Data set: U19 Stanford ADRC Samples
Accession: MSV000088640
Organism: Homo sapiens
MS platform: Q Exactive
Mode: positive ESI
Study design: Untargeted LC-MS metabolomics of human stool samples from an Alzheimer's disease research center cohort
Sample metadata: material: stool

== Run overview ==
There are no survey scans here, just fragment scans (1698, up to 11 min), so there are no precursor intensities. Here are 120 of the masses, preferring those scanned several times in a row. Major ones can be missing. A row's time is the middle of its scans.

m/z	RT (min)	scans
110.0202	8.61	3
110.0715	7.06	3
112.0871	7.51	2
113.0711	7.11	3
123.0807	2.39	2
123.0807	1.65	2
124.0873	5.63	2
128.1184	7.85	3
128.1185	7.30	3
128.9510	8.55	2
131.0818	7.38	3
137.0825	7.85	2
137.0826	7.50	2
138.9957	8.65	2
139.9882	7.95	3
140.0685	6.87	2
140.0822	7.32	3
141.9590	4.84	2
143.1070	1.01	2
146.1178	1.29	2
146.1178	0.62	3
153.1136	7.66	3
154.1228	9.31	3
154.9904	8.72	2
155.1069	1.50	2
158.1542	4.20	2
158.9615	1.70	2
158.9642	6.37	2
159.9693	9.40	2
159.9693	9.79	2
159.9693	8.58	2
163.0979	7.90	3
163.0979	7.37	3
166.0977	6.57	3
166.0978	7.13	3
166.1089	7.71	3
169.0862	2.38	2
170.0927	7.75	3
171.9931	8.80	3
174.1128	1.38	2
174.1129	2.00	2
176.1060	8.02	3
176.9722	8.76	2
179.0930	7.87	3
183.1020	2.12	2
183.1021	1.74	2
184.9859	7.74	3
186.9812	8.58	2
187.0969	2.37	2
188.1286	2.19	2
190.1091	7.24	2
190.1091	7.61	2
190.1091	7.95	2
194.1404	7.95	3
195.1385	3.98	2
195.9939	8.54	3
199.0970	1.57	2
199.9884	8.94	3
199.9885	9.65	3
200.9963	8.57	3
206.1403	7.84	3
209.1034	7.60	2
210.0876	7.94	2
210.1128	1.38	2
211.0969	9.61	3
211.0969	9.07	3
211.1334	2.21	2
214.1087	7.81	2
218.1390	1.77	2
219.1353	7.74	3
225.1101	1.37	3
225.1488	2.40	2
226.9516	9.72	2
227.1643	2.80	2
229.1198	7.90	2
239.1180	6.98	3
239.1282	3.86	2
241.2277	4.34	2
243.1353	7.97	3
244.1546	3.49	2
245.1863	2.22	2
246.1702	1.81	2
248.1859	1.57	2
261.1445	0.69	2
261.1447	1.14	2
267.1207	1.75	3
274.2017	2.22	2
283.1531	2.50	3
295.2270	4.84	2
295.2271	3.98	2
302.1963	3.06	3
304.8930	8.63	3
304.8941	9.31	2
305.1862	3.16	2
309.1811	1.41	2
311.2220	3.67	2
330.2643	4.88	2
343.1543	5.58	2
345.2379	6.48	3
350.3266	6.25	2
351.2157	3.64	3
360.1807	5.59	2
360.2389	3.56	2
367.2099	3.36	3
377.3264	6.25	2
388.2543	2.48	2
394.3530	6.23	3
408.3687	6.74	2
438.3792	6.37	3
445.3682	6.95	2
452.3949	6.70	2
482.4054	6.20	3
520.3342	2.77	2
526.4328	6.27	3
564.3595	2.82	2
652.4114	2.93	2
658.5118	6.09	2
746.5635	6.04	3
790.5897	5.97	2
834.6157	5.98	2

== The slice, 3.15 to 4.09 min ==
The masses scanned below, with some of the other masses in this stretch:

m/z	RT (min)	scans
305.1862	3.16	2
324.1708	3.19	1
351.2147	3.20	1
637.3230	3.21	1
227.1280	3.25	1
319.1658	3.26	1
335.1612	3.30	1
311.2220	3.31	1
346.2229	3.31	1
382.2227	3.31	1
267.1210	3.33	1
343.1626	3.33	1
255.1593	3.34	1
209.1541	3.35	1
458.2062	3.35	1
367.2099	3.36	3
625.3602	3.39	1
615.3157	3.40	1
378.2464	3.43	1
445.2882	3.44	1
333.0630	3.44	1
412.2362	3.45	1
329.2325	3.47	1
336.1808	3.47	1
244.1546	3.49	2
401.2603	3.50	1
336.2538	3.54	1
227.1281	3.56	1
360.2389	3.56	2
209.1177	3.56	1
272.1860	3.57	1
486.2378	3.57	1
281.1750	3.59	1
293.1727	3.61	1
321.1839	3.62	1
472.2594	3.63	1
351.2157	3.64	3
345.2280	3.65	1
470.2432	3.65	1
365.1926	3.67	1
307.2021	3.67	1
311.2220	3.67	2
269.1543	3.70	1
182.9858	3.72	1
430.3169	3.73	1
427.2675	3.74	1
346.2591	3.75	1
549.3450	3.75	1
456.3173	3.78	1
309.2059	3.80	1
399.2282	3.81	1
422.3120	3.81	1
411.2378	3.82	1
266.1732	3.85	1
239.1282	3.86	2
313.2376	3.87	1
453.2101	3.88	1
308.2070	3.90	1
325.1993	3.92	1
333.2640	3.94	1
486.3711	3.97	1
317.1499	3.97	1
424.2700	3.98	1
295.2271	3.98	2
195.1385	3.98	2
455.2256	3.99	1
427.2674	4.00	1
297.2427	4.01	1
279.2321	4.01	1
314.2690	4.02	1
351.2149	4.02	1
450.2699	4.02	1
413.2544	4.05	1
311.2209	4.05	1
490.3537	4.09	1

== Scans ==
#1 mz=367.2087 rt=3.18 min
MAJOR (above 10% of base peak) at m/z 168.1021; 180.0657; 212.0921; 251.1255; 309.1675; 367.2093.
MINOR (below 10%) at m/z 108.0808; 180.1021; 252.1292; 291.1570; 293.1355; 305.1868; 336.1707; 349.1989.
Ion formula probably C18H32NaO6+. A better scan would help confirm this.

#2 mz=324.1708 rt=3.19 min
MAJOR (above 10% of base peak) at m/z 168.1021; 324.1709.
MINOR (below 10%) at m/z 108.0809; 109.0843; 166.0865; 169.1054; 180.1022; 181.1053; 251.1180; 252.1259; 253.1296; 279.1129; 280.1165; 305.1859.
Likely formula C19H21N3O2 ([M+H]+, ion C19H22N3O2+). Likely class: Azoles.
Peaks:
  108.0809: C7H10N+
  166.0865: C9H12NO2+
  168.1021: C9H14NO2+
  180.1022: C10H14NO2+
  251.1180: C16H15N2O+ (loss of C3H7NO)
  252.1259: C16H16N2O+•
  279.1129: C17H15N2O2+ (loss of C2H7N)
  324.1709: C19H22N3O2+ precursor
Possible structures for C19H21N3O2 [M+H]+ (probability):
  COc1ccc(-c2nc3ccc(C)cn3c2CC(=O)N(C)C)cc1: 18%
  Cc1ccc(-c2[nH]c3cc(=O)c(C)cn3c2CC(=O)N(C)C)cc1: 4%
  something else: 78%

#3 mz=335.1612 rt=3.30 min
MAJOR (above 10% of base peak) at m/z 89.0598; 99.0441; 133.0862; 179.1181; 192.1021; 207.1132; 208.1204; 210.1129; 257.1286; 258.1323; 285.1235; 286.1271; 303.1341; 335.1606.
Likely formula C17H22N2O5 ([M+H]+, ion C17H23N2O5+). A better scan would help confirm this.
Peaks:
  99.0441: C5H7O2+
  179.1181: C10H15N2O+
  192.1021: C11H14NO2+
  207.1132: C11H15N2O2+
  208.1204: C11H16N2O2+•
  210.1129: C11H16NO3+
  257.1286: C15H17N2O2+ (loss of C2H6O3)
  285.1235: C16H17N2O3+
  303.1341: C16H19N2O4+ (loss of CH4O)
  335.1606: C17H23N2O5+ precursor

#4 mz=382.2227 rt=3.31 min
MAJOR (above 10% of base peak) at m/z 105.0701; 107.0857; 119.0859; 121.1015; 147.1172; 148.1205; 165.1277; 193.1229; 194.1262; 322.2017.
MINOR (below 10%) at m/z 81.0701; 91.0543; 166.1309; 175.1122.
Likely formula C20H31NO6 ([M+H]+, ion C20H32NO6+).
Peaks:
  81.0701: C6H9+
  91.0543: C7H7+
  105.0701: C8H9+
  107.0857: C8H11+
  119.0859: C9H11+
  121.1015: C9H13+
  147.1172: C11H15+
  165.1277: C11H17O+
  175.1122: C12H15O+
  193.1229: C12H17O2+
  322.2017: C18H28NO4+ (loss of C2H4O2)

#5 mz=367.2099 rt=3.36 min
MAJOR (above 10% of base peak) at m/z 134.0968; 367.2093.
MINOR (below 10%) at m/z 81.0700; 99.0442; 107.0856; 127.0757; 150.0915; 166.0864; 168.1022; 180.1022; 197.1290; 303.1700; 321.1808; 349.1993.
Ion formula probably C18H32NaO6+. A better scan would help confirm this.

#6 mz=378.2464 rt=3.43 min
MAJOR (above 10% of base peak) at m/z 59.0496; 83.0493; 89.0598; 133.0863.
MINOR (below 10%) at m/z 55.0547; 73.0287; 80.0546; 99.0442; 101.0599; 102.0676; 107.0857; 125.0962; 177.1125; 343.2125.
By mass alone: 133.0863 C6H13O3+, 101.0599 C5H9O2+, 89.0598 C4H9O2+, 83.0493 C5H7O+, 73.0287 C3H5O2+, 59.0496 C3H7O+, 55.0547 C4H7+. Often a marker: 133.0863 (polyethylene glycol unit), 89.0598 (polyethylene glycol unit); isomers are possible.

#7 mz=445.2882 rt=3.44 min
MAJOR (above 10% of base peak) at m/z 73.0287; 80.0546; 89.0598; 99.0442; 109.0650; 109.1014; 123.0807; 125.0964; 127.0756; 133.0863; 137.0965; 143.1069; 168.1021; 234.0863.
By mass alone: 143.1069 C8H15O2+, 137.0965 C9H13O+, 133.0863 C6H13O3+, 127.0756 C7H11O2+, 125.0964 C8H13O+, 123.0807 C8H11O+, 109.1014 C8H13+, 109.0650 C7H9O+, 99.0442 C5H7O2+, 89.0598 C4H9O2+, 73.0287 C3H5O2+. Often a marker: 133.0863 (polyethylene glycol unit), 89.0598 (polyethylene glycol unit); isomers are possible.

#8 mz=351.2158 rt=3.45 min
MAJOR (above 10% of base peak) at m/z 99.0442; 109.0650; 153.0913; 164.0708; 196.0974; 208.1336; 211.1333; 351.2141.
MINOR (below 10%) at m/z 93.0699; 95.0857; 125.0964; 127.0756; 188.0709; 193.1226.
By mass alone: 127.0756 C7H11O2+, 125.0964 C8H13O+, 109.0650 C7H9O+, 99.0442 C5H7O2+, 95.0857 C7H11+, 93.0699 C7H9+.

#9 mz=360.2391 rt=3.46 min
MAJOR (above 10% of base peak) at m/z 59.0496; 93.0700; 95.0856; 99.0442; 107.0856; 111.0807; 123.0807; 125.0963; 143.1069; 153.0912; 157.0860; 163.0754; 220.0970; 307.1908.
Likely formula C18H30O6 ([M+NH4]+, ion C18H34NO6+).
Peaks:
  59.0496: C3H7O+
  93.0700: C7H9+
  95.0856: C7H11+
  99.0442: C5H7O2+
  107.0856: C8H11+
  111.0807: C7H11O+
  123.0807: C8H11O+
  125.0963: C8H13O+
  143.1069: C8H15O2+
  153.0912: C9H13O2+
  157.0860: C8H13O3+
  163.0754: C10H11O2+
  307.1908: C18H27O4+ (loss of 2 H2O + NH3)

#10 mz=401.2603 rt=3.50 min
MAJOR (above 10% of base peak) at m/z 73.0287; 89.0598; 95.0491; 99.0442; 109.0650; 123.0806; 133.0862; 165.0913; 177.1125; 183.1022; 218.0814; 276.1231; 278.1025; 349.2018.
By mass alone: 133.0862 C6H13O3+, 123.0806 C8H11O+, 109.0650 C7H9O+, 99.0442 C5H7O2+, 95.0491 C6H7O+, 89.0598 C4H9O2+, 73.0287 C3H5O2+. Often a marker: 133.0862 (polyethylene glycol unit), 89.0598 (polyethylene glycol unit); isomers are possible.

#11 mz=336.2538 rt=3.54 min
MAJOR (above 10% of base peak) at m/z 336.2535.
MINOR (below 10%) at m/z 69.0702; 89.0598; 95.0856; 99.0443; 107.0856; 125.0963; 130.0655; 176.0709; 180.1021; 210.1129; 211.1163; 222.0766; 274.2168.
Ion formula probably C20H34NO3+.
Peaks:
  69.0702: C5H9+
  95.0856: C7H11+
  99.0443: C5H7O2+
  107.0856: C8H11+
  125.0963: C8H13O+
  130.0655: C9H8N+
  176.0709: C10H10NO2+
  180.1021: C10H14NO2+
  210.1129: C11H16NO3+
  274.2168: C18H28NO+ (loss of C2H6O2)
  336.2535: C20H34NO3+ precursor

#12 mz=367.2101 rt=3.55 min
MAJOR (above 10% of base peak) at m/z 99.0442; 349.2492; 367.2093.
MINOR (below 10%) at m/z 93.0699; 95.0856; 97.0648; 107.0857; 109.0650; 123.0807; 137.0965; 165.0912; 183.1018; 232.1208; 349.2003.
Mass differences fit H2O to 349.2003. By mass alone: 137.0965 C9H13O+, 123.0807 C8H11O+, 109.0650 C7H9O+, 107.0857 C8H11+, 99.0442 C5H7O2+, 97.0648 C6H9O+, 95.0856 C7H11+, 93.0699 C7H9+.

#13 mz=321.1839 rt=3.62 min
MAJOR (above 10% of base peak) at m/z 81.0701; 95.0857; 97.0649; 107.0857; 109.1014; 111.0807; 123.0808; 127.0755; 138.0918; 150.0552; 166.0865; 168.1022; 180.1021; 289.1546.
By mass alone: 127.0755 C7H11O2+, 123.0808 C8H11O+, 111.0807 C7H11O+, 109.1014 C8H13+, 107.0857 C8H11+, 97.0649 C6H9O+, 95.0857 C7H11+, 81.0701 C6H9+.

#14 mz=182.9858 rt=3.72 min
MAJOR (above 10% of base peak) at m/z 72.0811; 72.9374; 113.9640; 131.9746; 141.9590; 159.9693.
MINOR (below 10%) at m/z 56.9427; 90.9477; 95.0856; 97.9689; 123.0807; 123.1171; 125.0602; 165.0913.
Reads as inorganic or metal-containing ion.

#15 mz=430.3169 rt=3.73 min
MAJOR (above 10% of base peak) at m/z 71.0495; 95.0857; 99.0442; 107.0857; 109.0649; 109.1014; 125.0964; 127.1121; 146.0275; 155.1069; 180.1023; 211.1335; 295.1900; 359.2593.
Ion formula probably C23H44NO6+.
Peaks:
  71.0495: C4H7O+
  95.0857: C7H11+
  99.0442: C5H7O2+
  107.0857: C8H11+
  109.0649: C7H9O+
  109.1014: C8H13+
  125.0964: C8H13O+
  127.1121: C8H15O+
  155.1069: C9H15O2+
  180.1023: C10H14NO2+
  211.1335: C12H19O3+
  359.2593: C23H35O3+

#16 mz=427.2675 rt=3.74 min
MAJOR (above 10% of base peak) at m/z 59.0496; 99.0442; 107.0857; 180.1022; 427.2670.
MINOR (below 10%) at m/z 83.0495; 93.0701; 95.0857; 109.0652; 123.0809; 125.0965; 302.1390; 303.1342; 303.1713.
Probably MG 18:1;O3, C21H40O7, as [M+Na]+. Another ion of the same compound would help confirm this.
Peaks:
  59.0496: C3H7O+
  83.0495: C5H7O+
  93.0701: C7H9+
  95.0857: C7H11+
  99.0442: C5H7O2+
  107.0857: C8H11+
  109.0652: C7H9O+
  123.0809: C8H11O+
  125.0965: C8H13O+
  427.2670: C21H40NaO7+ precursor

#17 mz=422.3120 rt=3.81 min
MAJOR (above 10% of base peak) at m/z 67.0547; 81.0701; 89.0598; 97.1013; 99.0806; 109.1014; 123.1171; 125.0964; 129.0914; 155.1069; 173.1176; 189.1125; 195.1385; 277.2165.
Appears at about the same time as scan 16, and together they fit one molecule, C21H40O7, as [M+Na]+ there and [M+NH4]+ here. Probably MG 18:1;O3, C21H40O7, as [M+NH4]+.
Peaks:
  67.0547: C5H7+
  81.0701: C6H9+
  89.0598: C4H9O2+
  97.1013: C7H13+
  99.0806: C6H11O+
  109.1014: C8H13+
  123.1171: C9H15+
  125.0964: C8H13O+
  129.0914: C7H13O2+
  155.1069: C9H15O2+
  173.1176: C9H17O3+
  189.1125: C9H17O4+
  195.1385: C12H19O2+
  277.2165: C18H29O2+

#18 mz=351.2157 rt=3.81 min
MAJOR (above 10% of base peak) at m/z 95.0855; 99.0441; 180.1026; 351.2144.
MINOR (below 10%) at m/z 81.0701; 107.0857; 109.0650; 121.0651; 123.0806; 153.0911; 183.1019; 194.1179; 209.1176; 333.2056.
Mass differences fit H2O to 333.2056. By mass alone: 123.0806 C8H11O+, 121.0651 C8H9O+, 109.0650 C7H9O+, 107.0857 C8H11+, 99.0441 C5H7O2+, 95.0855 C7H11+, 81.0701 C6H9+.

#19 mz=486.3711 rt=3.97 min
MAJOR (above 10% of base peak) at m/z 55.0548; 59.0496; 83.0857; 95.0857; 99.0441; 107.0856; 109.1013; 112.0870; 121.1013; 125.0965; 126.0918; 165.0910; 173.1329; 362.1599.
By mass alone: 173.1329 C13H17+, 126.0918 C7H12NO+, 125.0965 C8H13O+, 121.1013 C9H13+, 112.0870 C5H10N3+, 109.1013 C8H13+, 107.0856 C8H11+, 99.0441 C5H7O2+, 95.0857 C7H11+, 83.0857 C6H11+, 59.0496 C3H7O+, 55.0548 C4H7+.

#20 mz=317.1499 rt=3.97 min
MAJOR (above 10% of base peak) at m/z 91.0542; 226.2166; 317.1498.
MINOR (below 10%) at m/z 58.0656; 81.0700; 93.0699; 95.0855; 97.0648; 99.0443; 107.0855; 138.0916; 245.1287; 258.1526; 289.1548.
Ion formula probably C17H21N2O4+.
Peaks:
  58.0656: C3H8N+
  81.0700: C6H9+
  91.0542: C7H7+
  93.0699: C7H9+
  95.0855: C7H11+
  97.0648: C6H9O+
  99.0443: C5H7O2+
  107.0855: C8H11+
  138.0916: C8H12NO+
  245.1287: C14H17N2O2+ (loss of C3H4O2)
  289.1548: C16H21N2O3+ (loss of CO)
  317.1498: C17H21N2O4+ precursor

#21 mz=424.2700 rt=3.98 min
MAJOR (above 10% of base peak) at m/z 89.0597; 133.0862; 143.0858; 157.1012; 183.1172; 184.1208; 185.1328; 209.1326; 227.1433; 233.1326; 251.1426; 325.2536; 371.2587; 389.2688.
Likely formula C23H34O6 ([M+NH4]+, ion C23H38NO6+).
Peaks:
  143.0858: C11H11+
  157.1012: C12H13+
  183.1172: C14H15+
  185.1328: C14H17+
  209.1326: C16H17+
  227.1433: C16H19O+
  233.1326: C18H17+
Possible structures for C23H34O6 [M+NH4]+ (probability):
  pravastatin lactone, CCC(C)C(=O)OC1CC(O)C=C2C=CC(C)C(CCC3CC(O)CC(=O)O3)C21: 21%
  CCC(C)C(=O)OC1CC(C)C=C2C=CC(O)C(CCC3CC(O)CC(=O)O3)C21: 13%
  CC(C)CC(=O)OC1CC(O)C=C2C=CC(C)C(CCC3CC(O)CC(=O)O3)C21: 9%
  CC1C=CC2=CC(O)CC(OC(=O)C(C)(C)C)C2C1CCC1CC(O)CC(=O)O1: 6%
  CCC(C)C(=O)OC1CC=CC2=CC(O)C(C)C(CCC3CC(O)CC(=O)O3)C21: 5%
  something else: 46%

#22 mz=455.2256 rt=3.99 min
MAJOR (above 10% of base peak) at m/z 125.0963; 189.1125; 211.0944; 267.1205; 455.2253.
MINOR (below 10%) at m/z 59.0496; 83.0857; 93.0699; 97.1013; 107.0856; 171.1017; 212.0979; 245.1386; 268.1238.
Ion formula probably C21H36NaO9+.
Peaks:
  59.0496: C3H7O+
  83.0857: C6H11+
  93.0699: C7H9+
  97.1013: C7H13+
  107.0856: C8H11+
  125.0963: C8H13O+
  171.1017: C9H15O3+
  189.1125: C9H17O4+
  211.0944: C9H16NaO4+
  245.1386: C12H21O5+
  267.1205: C12H20NaO5+
  455.2253: C21H36NaO9+ precursor

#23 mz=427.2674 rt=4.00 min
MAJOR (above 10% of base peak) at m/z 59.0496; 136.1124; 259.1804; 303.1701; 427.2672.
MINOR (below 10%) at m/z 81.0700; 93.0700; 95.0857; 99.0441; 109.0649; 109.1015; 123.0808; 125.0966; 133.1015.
Ion formula probably C21H40NaO7+. Another ion of the same compound would help confirm this.

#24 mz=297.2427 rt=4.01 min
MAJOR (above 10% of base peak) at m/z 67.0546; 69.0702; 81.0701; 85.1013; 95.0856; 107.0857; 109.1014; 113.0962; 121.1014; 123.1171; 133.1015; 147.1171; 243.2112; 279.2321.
A weak lead: FA 18:1;O2, C18H34O4, [M+H-H2O]+.
Peaks:
  67.0546: C5H7+
  69.0702: C5H9+
  81.0701: C6H9+
  85.1013: C6H13+
  95.0856: C7H11+
  107.0857: C8H11+
  109.1014: C8H13+
  113.0962: C7H13O+
  121.1014: C9H13+
  123.1171: C9H15+
  133.1015: C10H13+
  147.1171: C11H15+
  243.2112: C18H27+ (loss of 3 H2O)
  279.2321: C18H31O2+ (loss of H2O)

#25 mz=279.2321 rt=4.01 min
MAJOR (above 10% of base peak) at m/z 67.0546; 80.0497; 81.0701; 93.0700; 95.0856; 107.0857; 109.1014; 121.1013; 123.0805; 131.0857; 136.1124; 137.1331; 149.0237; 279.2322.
Comes out with scan 24, and together they fit one molecule, C18H34O4, as [M+H-H2O]+ there and [M+H-2H2O]+ here. That would make the ion C18H31O2+.
Peaks:
  67.0546: C5H7+
  81.0701: C6H9+
  93.0700: C7H9+
  95.0856: C7H11+
  107.0857: C8H11+
  109.1014: C8H13+
  121.1013: C9H13+
  123.0805: C8H11O+
  131.0857: C10H11+
  137.1331: C10H17+
  279.2322: C18H31O2+ precursor

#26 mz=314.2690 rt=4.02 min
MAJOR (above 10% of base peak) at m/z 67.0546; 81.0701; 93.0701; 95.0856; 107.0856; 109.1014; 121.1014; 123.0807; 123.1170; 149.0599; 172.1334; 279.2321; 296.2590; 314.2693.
The ion is C18H36NO3+.
Peaks:
  67.0546: C5H7+
  81.0701: C6H9+
  93.0701: C7H9+
  95.0856: C7H11+
  107.0856: C8H11+
  109.1014: C8H13+
  121.1014: C9H13+
  123.0807: C8H11O+
  123.1170: C9H15+
  172.1334: C9H18NO2+
  279.2321: C18H31O2+ (loss of H2O + NH3)
  296.2590: C18H34NO2+ (loss of H2O)
  314.2693: C18H36NO3+ precursor

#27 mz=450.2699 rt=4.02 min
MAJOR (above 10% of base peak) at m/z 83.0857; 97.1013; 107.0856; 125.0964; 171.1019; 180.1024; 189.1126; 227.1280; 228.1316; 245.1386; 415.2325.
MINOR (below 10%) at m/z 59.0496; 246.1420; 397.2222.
Ion formula probably C21H40NO9+.
Peaks:
  59.0496: C3H7O+
  83.0857: C6H11+
  97.1013: C7H13+
  107.0856: C8H11+
  125.0964: C8H13O+
  171.1019: C9H15O3+
  180.1024: C10H14NO2+
  189.1126: C9H17O4+
  227.1280: C12H19O4+
  245.1386: C12H21O5+
  397.2222: C21H33O7+ (loss of 2 H2O + NH3)
  415.2325: C21H35O8+ (loss of H2O + NH3)

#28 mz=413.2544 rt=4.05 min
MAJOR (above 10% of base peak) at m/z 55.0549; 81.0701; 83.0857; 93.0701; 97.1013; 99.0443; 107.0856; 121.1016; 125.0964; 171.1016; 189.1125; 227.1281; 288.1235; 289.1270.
Ion formula probably C22H37O7+.
Peaks:
  55.0549: C4H7+
  81.0701: C6H9+
  83.0857: C6H11+
  93.0701: C7H9+
  97.1013: C7H13+
  99.0443: C5H7O2+
  107.0856: C8H11+
  121.1016: C9H13+
  125.0964: C8H13O+
  171.1016: C9H15O3+
  189.1125: C9H17O4+
  227.1281: C12H19O4+

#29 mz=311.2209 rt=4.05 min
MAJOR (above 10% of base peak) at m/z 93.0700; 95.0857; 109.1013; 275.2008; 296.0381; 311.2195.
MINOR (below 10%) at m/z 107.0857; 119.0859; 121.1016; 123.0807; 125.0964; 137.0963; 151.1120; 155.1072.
Mass differences fit 2 H2O to 275.2008. By mass alone: 155.1072 C9H15O2+, 151.1120 C10H15O+, 137.0963 C9H13O+, 125.0964 C8H13O+, 123.0807 C8H11O+, 121.1016 C9H13+, 119.0859 C9H11+, 109.1013 C8H13+, 107.0857 C8H11+, 95.0857 C7H11+, 93.0700 C7H9+.

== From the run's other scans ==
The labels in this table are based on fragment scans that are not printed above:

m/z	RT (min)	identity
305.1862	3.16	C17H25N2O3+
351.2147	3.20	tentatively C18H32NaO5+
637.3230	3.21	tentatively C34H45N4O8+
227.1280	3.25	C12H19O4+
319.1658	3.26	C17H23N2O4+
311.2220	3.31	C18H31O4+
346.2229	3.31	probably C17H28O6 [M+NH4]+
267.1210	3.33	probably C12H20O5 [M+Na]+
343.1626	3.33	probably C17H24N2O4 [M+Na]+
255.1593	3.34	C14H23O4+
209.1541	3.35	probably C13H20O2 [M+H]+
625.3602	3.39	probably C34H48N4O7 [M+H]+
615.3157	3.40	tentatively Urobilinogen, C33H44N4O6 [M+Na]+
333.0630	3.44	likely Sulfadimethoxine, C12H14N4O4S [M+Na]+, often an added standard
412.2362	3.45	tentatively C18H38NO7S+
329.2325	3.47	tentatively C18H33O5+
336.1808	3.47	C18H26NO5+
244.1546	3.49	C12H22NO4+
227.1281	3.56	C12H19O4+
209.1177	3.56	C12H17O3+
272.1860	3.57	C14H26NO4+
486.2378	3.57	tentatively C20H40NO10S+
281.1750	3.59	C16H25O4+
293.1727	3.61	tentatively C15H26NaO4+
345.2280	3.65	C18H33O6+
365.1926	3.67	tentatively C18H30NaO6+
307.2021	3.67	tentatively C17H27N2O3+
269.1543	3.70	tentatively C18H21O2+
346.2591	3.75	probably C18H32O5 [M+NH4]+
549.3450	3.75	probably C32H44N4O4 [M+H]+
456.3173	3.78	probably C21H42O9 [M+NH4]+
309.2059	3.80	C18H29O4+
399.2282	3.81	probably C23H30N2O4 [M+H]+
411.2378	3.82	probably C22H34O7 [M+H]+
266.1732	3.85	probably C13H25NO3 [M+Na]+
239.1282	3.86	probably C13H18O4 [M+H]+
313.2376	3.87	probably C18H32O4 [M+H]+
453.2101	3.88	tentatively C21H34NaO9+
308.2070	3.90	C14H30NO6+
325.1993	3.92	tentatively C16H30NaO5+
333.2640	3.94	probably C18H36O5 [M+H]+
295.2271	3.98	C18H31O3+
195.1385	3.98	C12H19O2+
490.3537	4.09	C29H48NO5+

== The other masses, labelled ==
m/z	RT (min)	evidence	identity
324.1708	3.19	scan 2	probably C19H21N3O2 [M+H]+
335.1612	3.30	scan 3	probably C17H22N2O5 [M+H]+
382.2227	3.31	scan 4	probably C20H31NO6 [M+H]+
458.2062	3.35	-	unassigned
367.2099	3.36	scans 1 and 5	tentatively C18H32NaO6+
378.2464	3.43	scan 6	unassigned
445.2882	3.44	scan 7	unassigned
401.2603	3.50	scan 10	unassigned
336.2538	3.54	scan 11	tentatively C20H34NO3+
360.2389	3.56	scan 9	probably C18H30O6 [M+NH4]+
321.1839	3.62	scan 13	unassigned
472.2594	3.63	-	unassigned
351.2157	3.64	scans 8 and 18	unassigned
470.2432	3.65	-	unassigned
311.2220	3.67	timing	probably [M+H-H2O]+ of the molecule that gives 346.2591 (C18H32O5)
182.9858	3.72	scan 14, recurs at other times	probably an inorganic or metal-containing ion (perhaps background, or a peak's tail)
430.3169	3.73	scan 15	tentatively C23H44NO6+
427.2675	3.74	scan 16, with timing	probably [M+Na]+ of the molecule that gives 422.3120 (likely MG 18:1;O3)
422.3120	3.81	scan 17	likely MG 18:1;O3, C21H40O7 [M+NH4]+
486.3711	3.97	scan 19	unassigned
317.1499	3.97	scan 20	tentatively C17H21N2O4+
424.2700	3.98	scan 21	probably C23H34O6 [M+NH4]+
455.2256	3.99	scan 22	tentatively C21H36NaO9+
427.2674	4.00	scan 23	tentatively C21H40NaO7+
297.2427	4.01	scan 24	tentatively FA 18:1;O2, C18H34O4 [M+H-H2O]+
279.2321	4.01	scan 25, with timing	probably [M+H-2H2O]+ of the molecule that gives 297.2427 (tentatively FA 18:1;O2)
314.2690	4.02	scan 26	C18H36NO3+
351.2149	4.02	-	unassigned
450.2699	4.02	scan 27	tentatively C21H40NO9+
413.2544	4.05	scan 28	tentatively C22H37O7+
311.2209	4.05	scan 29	unassigned

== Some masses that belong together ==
- At 3.75 min, 2 masses probably come from one molecule, C18H32O5: 346.2591 [M+NH4]+ and 311.2220 [M+H-H2O]+.
- At 3.81 min, 2 masses probably come from one molecule, likely MG 18:1;O3 (C21H40O7): 422.3120 [M+NH4]+ and 427.2675 [M+Na]+.
- At 4.01 min, 2 masses probably come from one molecule, tentatively FA 18:1;O2 (C18H34O4): 297.2427 [M+H-H2O]+ and 279.2321 [M+H-2H2O]+.